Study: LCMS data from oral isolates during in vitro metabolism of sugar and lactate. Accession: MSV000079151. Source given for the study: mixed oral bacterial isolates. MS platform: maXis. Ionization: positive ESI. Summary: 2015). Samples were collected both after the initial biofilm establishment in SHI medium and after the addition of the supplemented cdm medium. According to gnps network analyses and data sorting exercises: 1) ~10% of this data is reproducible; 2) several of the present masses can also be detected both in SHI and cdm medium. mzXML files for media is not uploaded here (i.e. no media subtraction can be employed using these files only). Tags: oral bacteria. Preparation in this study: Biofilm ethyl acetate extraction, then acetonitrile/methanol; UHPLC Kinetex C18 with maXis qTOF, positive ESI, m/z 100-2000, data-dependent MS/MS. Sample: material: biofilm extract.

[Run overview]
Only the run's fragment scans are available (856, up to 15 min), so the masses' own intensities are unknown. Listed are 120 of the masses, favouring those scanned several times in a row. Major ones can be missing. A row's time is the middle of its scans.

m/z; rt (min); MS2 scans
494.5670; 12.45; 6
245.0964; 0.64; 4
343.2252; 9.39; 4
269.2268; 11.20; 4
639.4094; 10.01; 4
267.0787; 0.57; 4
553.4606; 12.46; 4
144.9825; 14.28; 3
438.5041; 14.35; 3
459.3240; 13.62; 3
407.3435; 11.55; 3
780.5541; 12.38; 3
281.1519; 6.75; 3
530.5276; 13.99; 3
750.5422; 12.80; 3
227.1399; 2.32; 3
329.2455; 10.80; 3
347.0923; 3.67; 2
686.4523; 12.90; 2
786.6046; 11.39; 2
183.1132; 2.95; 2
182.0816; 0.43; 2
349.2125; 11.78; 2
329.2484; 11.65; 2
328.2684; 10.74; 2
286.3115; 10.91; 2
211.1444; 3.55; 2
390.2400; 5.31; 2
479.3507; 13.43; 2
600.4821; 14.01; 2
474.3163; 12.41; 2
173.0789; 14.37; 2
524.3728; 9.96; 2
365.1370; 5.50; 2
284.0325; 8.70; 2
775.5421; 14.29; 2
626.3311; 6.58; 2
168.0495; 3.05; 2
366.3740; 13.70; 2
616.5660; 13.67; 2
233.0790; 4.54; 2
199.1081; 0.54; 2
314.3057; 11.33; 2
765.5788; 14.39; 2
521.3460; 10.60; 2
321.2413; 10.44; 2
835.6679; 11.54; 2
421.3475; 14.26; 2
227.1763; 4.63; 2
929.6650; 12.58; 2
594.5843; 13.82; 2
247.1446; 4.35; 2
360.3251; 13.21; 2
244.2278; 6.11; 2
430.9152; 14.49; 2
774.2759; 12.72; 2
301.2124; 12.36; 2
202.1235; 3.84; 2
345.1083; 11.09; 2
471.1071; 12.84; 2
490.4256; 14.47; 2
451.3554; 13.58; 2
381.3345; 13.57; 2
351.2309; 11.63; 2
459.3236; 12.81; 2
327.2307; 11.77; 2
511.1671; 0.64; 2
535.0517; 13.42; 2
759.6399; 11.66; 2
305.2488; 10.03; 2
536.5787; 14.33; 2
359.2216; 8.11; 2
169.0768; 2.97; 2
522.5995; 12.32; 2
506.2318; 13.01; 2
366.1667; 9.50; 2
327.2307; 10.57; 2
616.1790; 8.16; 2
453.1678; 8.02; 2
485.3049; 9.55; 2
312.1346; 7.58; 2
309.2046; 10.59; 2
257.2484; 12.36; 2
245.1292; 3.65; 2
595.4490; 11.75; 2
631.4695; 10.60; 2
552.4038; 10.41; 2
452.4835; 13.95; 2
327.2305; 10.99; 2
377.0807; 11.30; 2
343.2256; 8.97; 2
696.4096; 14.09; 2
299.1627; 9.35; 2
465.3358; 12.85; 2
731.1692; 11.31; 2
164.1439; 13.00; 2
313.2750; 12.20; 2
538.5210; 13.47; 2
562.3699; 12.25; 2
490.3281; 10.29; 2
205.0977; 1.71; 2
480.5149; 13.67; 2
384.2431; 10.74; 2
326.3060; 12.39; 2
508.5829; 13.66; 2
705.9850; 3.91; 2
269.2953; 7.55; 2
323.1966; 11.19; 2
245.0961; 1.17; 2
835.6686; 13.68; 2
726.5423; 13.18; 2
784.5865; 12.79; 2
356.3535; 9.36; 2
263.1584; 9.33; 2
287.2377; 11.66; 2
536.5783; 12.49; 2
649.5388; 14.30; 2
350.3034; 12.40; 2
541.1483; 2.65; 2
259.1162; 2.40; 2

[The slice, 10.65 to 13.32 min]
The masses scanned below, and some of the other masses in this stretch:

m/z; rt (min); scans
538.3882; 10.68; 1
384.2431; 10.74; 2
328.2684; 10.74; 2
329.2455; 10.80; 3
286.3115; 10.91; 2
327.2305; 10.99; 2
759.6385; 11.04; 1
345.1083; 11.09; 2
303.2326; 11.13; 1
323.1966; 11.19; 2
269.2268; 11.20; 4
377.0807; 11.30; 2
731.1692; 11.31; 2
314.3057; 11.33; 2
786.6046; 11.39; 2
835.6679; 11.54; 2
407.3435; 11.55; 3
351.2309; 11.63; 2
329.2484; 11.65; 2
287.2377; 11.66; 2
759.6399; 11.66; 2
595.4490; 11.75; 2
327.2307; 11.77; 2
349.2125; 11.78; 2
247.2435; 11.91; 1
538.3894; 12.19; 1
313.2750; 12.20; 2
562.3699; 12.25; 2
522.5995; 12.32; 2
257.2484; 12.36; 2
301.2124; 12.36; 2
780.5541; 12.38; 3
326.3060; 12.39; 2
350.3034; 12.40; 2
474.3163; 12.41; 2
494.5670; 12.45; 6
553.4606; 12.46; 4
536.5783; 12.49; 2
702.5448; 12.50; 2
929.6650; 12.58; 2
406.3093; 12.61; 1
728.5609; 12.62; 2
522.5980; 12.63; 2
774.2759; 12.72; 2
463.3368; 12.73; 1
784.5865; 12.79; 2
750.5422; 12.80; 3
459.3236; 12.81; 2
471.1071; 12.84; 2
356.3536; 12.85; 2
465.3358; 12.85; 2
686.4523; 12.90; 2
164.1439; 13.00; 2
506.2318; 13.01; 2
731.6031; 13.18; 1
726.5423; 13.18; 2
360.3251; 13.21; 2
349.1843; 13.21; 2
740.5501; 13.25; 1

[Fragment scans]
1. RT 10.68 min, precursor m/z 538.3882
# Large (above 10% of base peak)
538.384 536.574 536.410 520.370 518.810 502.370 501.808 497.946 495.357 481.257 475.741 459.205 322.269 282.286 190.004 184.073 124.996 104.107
Lipid: LPC 19:0 (C27H56NO7P, [M+H]+).
Assigned peaks: m/z 538.384 C27H57NO7P+ precursor; m/z 520.370 C27H55NO6P+ loss of H2O; m/z 184.073 C5H15NO4P+; m/z 104.107 C5H14NO+

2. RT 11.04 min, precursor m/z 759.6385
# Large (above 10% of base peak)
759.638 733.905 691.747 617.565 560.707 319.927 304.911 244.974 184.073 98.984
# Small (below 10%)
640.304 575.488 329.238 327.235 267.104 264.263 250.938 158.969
sphingomyelin; SM 38:1;O2; C43H87N2O6P; [M+H]+. Only the total of carbons and double bonds is known.
Assigned peaks: m/z 759.638 C43H88N2O6P+ precursor; m/z 575.488 C32H68N2O4P+ loss of C11H20O2; m/z 327.235 C22H31O2+; m/z 184.073 C5H15NO4P+; m/z 98.984 H4O4P+

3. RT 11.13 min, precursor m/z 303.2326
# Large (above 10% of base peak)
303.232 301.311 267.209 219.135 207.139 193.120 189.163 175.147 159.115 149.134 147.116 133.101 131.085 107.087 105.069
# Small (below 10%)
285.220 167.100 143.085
The ion is C20H31O2+. Estimated probability 1.00.
Assigned peaks: m/z 303.232 C20H31O2+ precursor; m/z 285.220 C20H29O+ loss of H2O; m/z 267.209 C20H27+ loss of 2 H2O; m/z 219.135 C14H19O2+ loss of C6H12; m/z 207.139 C13H19O2+ loss of C7H12; m/z 193.120 C12H17O2+ loss of C8H14; m/z 189.163 C14H21+ loss of C6H10O2; m/z 175.147 C13H19+ loss of C7H12O2; m/z 159.115 C12H15+ loss of C8H16O2; m/z 147.116 C11H15+ loss of C9H16O2; m/z 143.085 C11H11+ loss of C9H20O2; m/z 133.101 C10H13+ loss of C10H18O2; m/z 131.085 C10H11+ loss of C10H20O2; m/z 107.087 C8H11+ loss of C12H20O2; m/z 105.069 C8H9+ loss of C12H22O2

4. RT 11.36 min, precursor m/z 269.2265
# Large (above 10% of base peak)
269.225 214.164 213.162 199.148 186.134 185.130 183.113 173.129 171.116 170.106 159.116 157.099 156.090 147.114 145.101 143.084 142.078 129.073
The ion is C20H29+. Estimated probability 1.00.
Assigned peaks: m/z 269.225 C20H29+ precursor; m/z 213.162 C16H21+ loss of C4H8; m/z 199.148 C15H19+ loss of C5H10; m/z 185.130 C14H17+ loss of C6H12; m/z 171.116 C13H15+ loss of C7H14; m/z 159.116 C12H15+ loss of C8H14; m/z 157.099 C12H13+ loss of C8H16; m/z 145.101 C11H13+ loss of C9H16; m/z 143.084 C11H11+ loss of C9H18

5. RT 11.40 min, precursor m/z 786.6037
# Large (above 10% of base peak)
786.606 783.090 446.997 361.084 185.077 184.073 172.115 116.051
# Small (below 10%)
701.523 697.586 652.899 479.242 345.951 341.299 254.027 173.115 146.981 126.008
The ion is C44H85NO8P+. Estimated probability 1.00.
Assigned peaks: m/z 786.606 C44H85NO8P+ precursor; m/z 701.523 C43H74O5P+; m/z 697.586 C42H82O5P+ loss of C2H3NO3; m/z 173.115 C9H17O3+; m/z 116.051 C8H6N+

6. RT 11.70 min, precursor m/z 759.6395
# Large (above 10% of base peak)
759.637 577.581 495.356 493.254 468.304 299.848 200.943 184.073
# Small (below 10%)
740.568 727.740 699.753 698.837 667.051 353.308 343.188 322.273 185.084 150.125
sphingomyelin; SM 38:1;O2; C43H87N2O6P; [M+H]+.
Assigned peaks: m/z 759.637 C43H88N2O6P+ precursor; m/z 495.356 C24H52N2O6P+; m/z 322.273 C20H36NO2+

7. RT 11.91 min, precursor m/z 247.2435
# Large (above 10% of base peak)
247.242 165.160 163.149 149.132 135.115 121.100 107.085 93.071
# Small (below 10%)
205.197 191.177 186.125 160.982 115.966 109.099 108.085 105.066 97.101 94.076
The ion is C18H31+. Estimated probability 0.95.
Assigned peaks: m/z 247.242 C18H31+ precursor; m/z 205.197 C15H25+ loss of C3H6; m/z 191.177 C14H23+ loss of C4H8; m/z 163.149 C12H19+ loss of C6H12; m/z 149.132 C11H17+ loss of C7H14; m/z 135.115 C10H15+ loss of C8H16; m/z 121.100 C9H13+ loss of C9H18; m/z 107.085 C8H11+ loss of C10H20; m/z 97.101 C7H13+ loss of C11H18; m/z 93.071 C7H9+ loss of C11H22

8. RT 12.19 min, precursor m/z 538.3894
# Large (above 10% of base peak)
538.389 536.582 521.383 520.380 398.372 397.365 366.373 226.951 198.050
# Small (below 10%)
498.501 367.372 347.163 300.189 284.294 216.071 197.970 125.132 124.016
Tentative composition C27H57NO7P+. Estimated probability 0.60.
Assigned peaks: m/z 538.389 C27H57NO7P+ precursor; m/z 520.380 C27H55NO6P+ loss of H2O; m/z 397.365 C25H49O3+ loss of C2H8NO4P; m/z 366.373 C24H48NO+ loss of C3H9O6P; m/z 300.189 C12H31NO5P+; m/z 284.294 C18H38NO+; m/z 198.050 C5H13NO5P+; m/z 125.132 C9H17+

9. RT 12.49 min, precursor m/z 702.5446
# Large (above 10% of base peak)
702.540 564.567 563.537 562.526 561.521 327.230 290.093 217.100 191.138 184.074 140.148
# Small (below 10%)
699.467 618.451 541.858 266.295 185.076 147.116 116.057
The ion is C39H77NO7P+. Estimated probability 0.92.
Assigned peaks: m/z 702.540 C39H77NO7P+ precursor; m/z 618.451 C33H65NO7P+ loss of C6H12; m/z 561.521 C37H69O3+ loss of C2H8NO4P; m/z 147.116 C11H15+

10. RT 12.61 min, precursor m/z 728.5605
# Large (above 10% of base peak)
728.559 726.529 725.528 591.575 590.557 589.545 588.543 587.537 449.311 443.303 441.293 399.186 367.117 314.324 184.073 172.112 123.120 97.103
Tentative composition C41H79NO7P+. Estimated probability 0.87.
Assigned peaks: m/z 728.559 C41H79NO7P+ precursor; m/z 591.575 C39H75O3+ loss of C2H4NO4P; m/z 588.543 C35H75NO3P+ loss of C6H4O4; m/z 587.537 C39H71O3+ loss of C2H8NO4P; m/z 441.293 C21H46O7P+; m/z 172.112 C12H14N+

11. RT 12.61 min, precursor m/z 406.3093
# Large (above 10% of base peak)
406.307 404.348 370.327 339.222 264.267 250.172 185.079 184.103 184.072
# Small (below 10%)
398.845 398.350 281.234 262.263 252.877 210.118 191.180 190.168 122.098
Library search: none. Tentative formulas, best first: C21H45NO4P+, score 0.34. Neutral losses: HCl to 370.327. Small ions: 122.098 C8H12N+.

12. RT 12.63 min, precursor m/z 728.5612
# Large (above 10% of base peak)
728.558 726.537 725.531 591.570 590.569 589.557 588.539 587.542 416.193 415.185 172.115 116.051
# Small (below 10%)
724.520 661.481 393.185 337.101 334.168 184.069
Tentative composition C41H79NO7P+. Estimated probability 0.74.
Assigned peaks: m/z 728.558 C41H79NO7P+ precursor; m/z 591.570 C39H75O3+ loss of C2H4NO4P; m/z 589.557 C39H73O3+ loss of C2H6NO4P; m/z 587.542 C39H71O3+ loss of C2H8NO4P

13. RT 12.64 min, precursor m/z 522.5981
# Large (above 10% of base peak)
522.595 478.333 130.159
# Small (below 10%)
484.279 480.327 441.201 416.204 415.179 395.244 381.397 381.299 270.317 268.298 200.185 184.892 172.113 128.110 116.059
Tentative composition C36H76N+.

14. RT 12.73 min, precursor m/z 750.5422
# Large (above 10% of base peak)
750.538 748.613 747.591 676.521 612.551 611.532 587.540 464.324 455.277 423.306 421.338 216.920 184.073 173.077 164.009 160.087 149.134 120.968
Tentative composition C41H78NNaO7P+. This ion alone may not settle the call. Estimated probability 0.70.
Assigned peaks: m/z 750.538 C41H78NNaO7P+ precursor; m/z 173.077 C6H14NaO4+; m/z 149.134 C11H17+; m/z 120.968 C2H2O4P+

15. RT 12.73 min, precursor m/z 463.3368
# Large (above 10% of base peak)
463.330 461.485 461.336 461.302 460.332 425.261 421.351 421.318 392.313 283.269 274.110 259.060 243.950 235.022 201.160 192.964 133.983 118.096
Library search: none. No formula scored well. Neutral losses: C6H12O6 to 283.269. Small ions: 118.096 C4H12N3O+.

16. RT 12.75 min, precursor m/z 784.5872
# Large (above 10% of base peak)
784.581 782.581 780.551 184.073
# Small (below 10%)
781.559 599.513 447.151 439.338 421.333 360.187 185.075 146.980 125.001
C44H83NO8P+; most likely C44H82NO8P as [M+H]+. No structure assigned. Estimated probability 0.95. Likely class: Glycerophospholipids.
Assigned peaks: m/z 784.581 C44H83NO8P+ precursor; m/z 439.338 C26H47O5+; m/z 125.001 C2H6O4P+

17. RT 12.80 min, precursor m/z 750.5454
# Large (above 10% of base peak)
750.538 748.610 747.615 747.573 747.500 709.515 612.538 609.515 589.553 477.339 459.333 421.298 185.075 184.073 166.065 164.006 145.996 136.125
Tentative composition C41H78NNaO7P+. This ion alone may not settle the call. Estimated probability 0.79.
Assigned peaks: m/z 750.538 C41H78NNaO7P+ precursor; m/z 166.065 C12H8N+; m/z 164.006 C2H8NNaO4P+; m/z 145.996 C2H6NNaO3P+

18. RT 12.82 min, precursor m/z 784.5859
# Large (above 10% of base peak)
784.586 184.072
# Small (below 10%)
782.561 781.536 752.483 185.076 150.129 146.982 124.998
C44H83NO8P+; most likely C44H82NO8P as [M+H]+. No structure assigned. Estimated probability 0.94.
Assigned peaks: m/z 784.586 C44H83NO8P+ precursor; m/z 184.072 C5H15NO4P+; m/z 150.129 C10H16N+; m/z 124.998 C2H6O4P+

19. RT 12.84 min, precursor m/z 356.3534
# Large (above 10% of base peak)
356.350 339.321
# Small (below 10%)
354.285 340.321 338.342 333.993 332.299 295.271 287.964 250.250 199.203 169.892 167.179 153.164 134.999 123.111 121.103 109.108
C22H46NO2+; most likely C22H45NO2 as [M+H]+. No structure assigned.

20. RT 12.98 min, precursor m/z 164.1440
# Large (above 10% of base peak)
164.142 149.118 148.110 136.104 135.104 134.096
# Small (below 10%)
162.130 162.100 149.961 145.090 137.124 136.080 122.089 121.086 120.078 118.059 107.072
C11H18N+; most likely C11H17N as [M+H]+. No structure assigned. A better scan would help confirm this. Estimated probability 0.91.
Assigned peaks: m/z 164.142 C11H18N+ precursor; m/z 148.110 C10H14N+ loss of CH4; m/z 134.096 C9H12N+ loss of C2H6

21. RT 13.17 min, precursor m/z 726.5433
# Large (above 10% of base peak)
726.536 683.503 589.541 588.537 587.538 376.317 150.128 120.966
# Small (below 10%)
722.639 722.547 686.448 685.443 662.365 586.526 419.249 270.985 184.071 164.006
Tentative composition C39H78NNaO7P+. This ion alone may not settle the call. Estimated probability 0.83.
Assigned peaks: m/z 726.536 C39H78NNaO7P+ precursor; m/z 683.503 C37H73NaO7P+ loss of C2H5N; m/z 587.538 C37H72NaO3+ loss of C2H6NO4P; m/z 586.526 C35H73NO3P+ loss of C4H5NaO4; m/z 419.249 C19H41NaO6P+; m/z 164.006 C2H8NNaO4P+; m/z 150.128 C10H16N+; m/z 120.966 C2H2O4P+

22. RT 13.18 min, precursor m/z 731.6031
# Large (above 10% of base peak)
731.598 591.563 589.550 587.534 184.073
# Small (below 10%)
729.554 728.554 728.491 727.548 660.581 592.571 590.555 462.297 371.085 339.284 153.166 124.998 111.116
Tentative composition C41H84N2O6P+. Estimated probability 0.69.
Assigned peaks: m/z 731.598 C41H84N2O6P+ precursor; m/z 462.297 C23H45NO6P+; m/z 184.073 C5H15NO4P+; m/z 111.116 C8H15+

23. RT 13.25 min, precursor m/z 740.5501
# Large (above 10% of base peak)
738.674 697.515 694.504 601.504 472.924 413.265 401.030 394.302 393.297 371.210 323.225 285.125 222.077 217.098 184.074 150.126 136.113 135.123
Tentatively the lipid PE O-35:1 (C40H80NO7P, [M+Na]+). This ion alone may not settle the call. Estimated probability 0.52.
Assigned peaks: m/z 697.515 C38H75NaO7P+ loss of C2H5N; m/z 413.265 C19H42O7P+; m/z 222.077 C11H12NO4+; m/z 136.113 C9H14N+

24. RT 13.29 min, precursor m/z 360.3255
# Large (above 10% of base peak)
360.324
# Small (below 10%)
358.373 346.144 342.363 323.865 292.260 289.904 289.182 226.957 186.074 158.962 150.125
The ion is C22H43NNaO+. This ion alone may not settle the call.

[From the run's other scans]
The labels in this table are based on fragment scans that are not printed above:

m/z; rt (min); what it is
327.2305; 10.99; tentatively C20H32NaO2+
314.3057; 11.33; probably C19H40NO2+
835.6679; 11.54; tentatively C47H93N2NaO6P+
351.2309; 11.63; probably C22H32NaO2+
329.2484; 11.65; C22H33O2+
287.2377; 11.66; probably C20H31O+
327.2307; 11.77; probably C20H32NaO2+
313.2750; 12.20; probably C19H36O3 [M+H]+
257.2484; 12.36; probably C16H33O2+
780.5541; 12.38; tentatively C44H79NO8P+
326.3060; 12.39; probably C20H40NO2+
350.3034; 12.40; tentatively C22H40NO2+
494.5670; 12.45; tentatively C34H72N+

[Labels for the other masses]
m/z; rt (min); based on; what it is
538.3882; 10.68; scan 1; LPC 19:0, C27H56NO7P [M+H]+
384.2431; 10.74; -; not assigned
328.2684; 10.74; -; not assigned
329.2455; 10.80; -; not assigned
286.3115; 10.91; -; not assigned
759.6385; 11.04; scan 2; SM 38:1;O2, C43H87N2O6P [M+H]+
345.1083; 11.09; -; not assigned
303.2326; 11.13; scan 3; C20H31O2+
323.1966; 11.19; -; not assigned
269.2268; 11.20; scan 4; C20H29+
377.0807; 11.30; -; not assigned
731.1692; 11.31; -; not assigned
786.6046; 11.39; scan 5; C44H85NO8P+
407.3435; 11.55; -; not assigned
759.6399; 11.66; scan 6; SM 38:1;O2, C43H87N2O6P [M+H]+
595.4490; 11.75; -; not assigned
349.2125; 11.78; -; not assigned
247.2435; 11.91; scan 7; C18H31+
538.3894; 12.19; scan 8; tentatively C27H57NO7P+
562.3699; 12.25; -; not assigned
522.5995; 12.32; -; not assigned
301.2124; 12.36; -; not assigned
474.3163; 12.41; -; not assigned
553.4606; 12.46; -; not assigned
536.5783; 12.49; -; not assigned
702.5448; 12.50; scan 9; C39H77NO7P+
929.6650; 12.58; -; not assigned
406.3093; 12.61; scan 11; not assigned
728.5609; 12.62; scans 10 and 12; tentatively C41H79NO7P+
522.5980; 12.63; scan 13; tentatively C36H76N+
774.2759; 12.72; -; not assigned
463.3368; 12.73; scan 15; not assigned
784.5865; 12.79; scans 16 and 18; probably C44H82NO8P [M+H]+
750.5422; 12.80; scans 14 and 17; tentatively C41H78NNaO7P+
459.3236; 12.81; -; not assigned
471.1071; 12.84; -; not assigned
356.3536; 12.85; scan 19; probably C22H45NO2 [M+H]+
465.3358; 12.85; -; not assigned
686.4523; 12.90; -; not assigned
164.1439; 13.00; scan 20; probably C11H17N [M+H]+
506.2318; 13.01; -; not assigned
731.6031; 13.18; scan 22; tentatively C41H84N2O6P+
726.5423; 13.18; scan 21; tentatively C39H78NNaO7P+
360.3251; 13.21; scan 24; probably C22H43NNaO+
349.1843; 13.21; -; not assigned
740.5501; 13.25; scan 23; tentatively PE O-35:1, C40H80NO7P [M+Na]+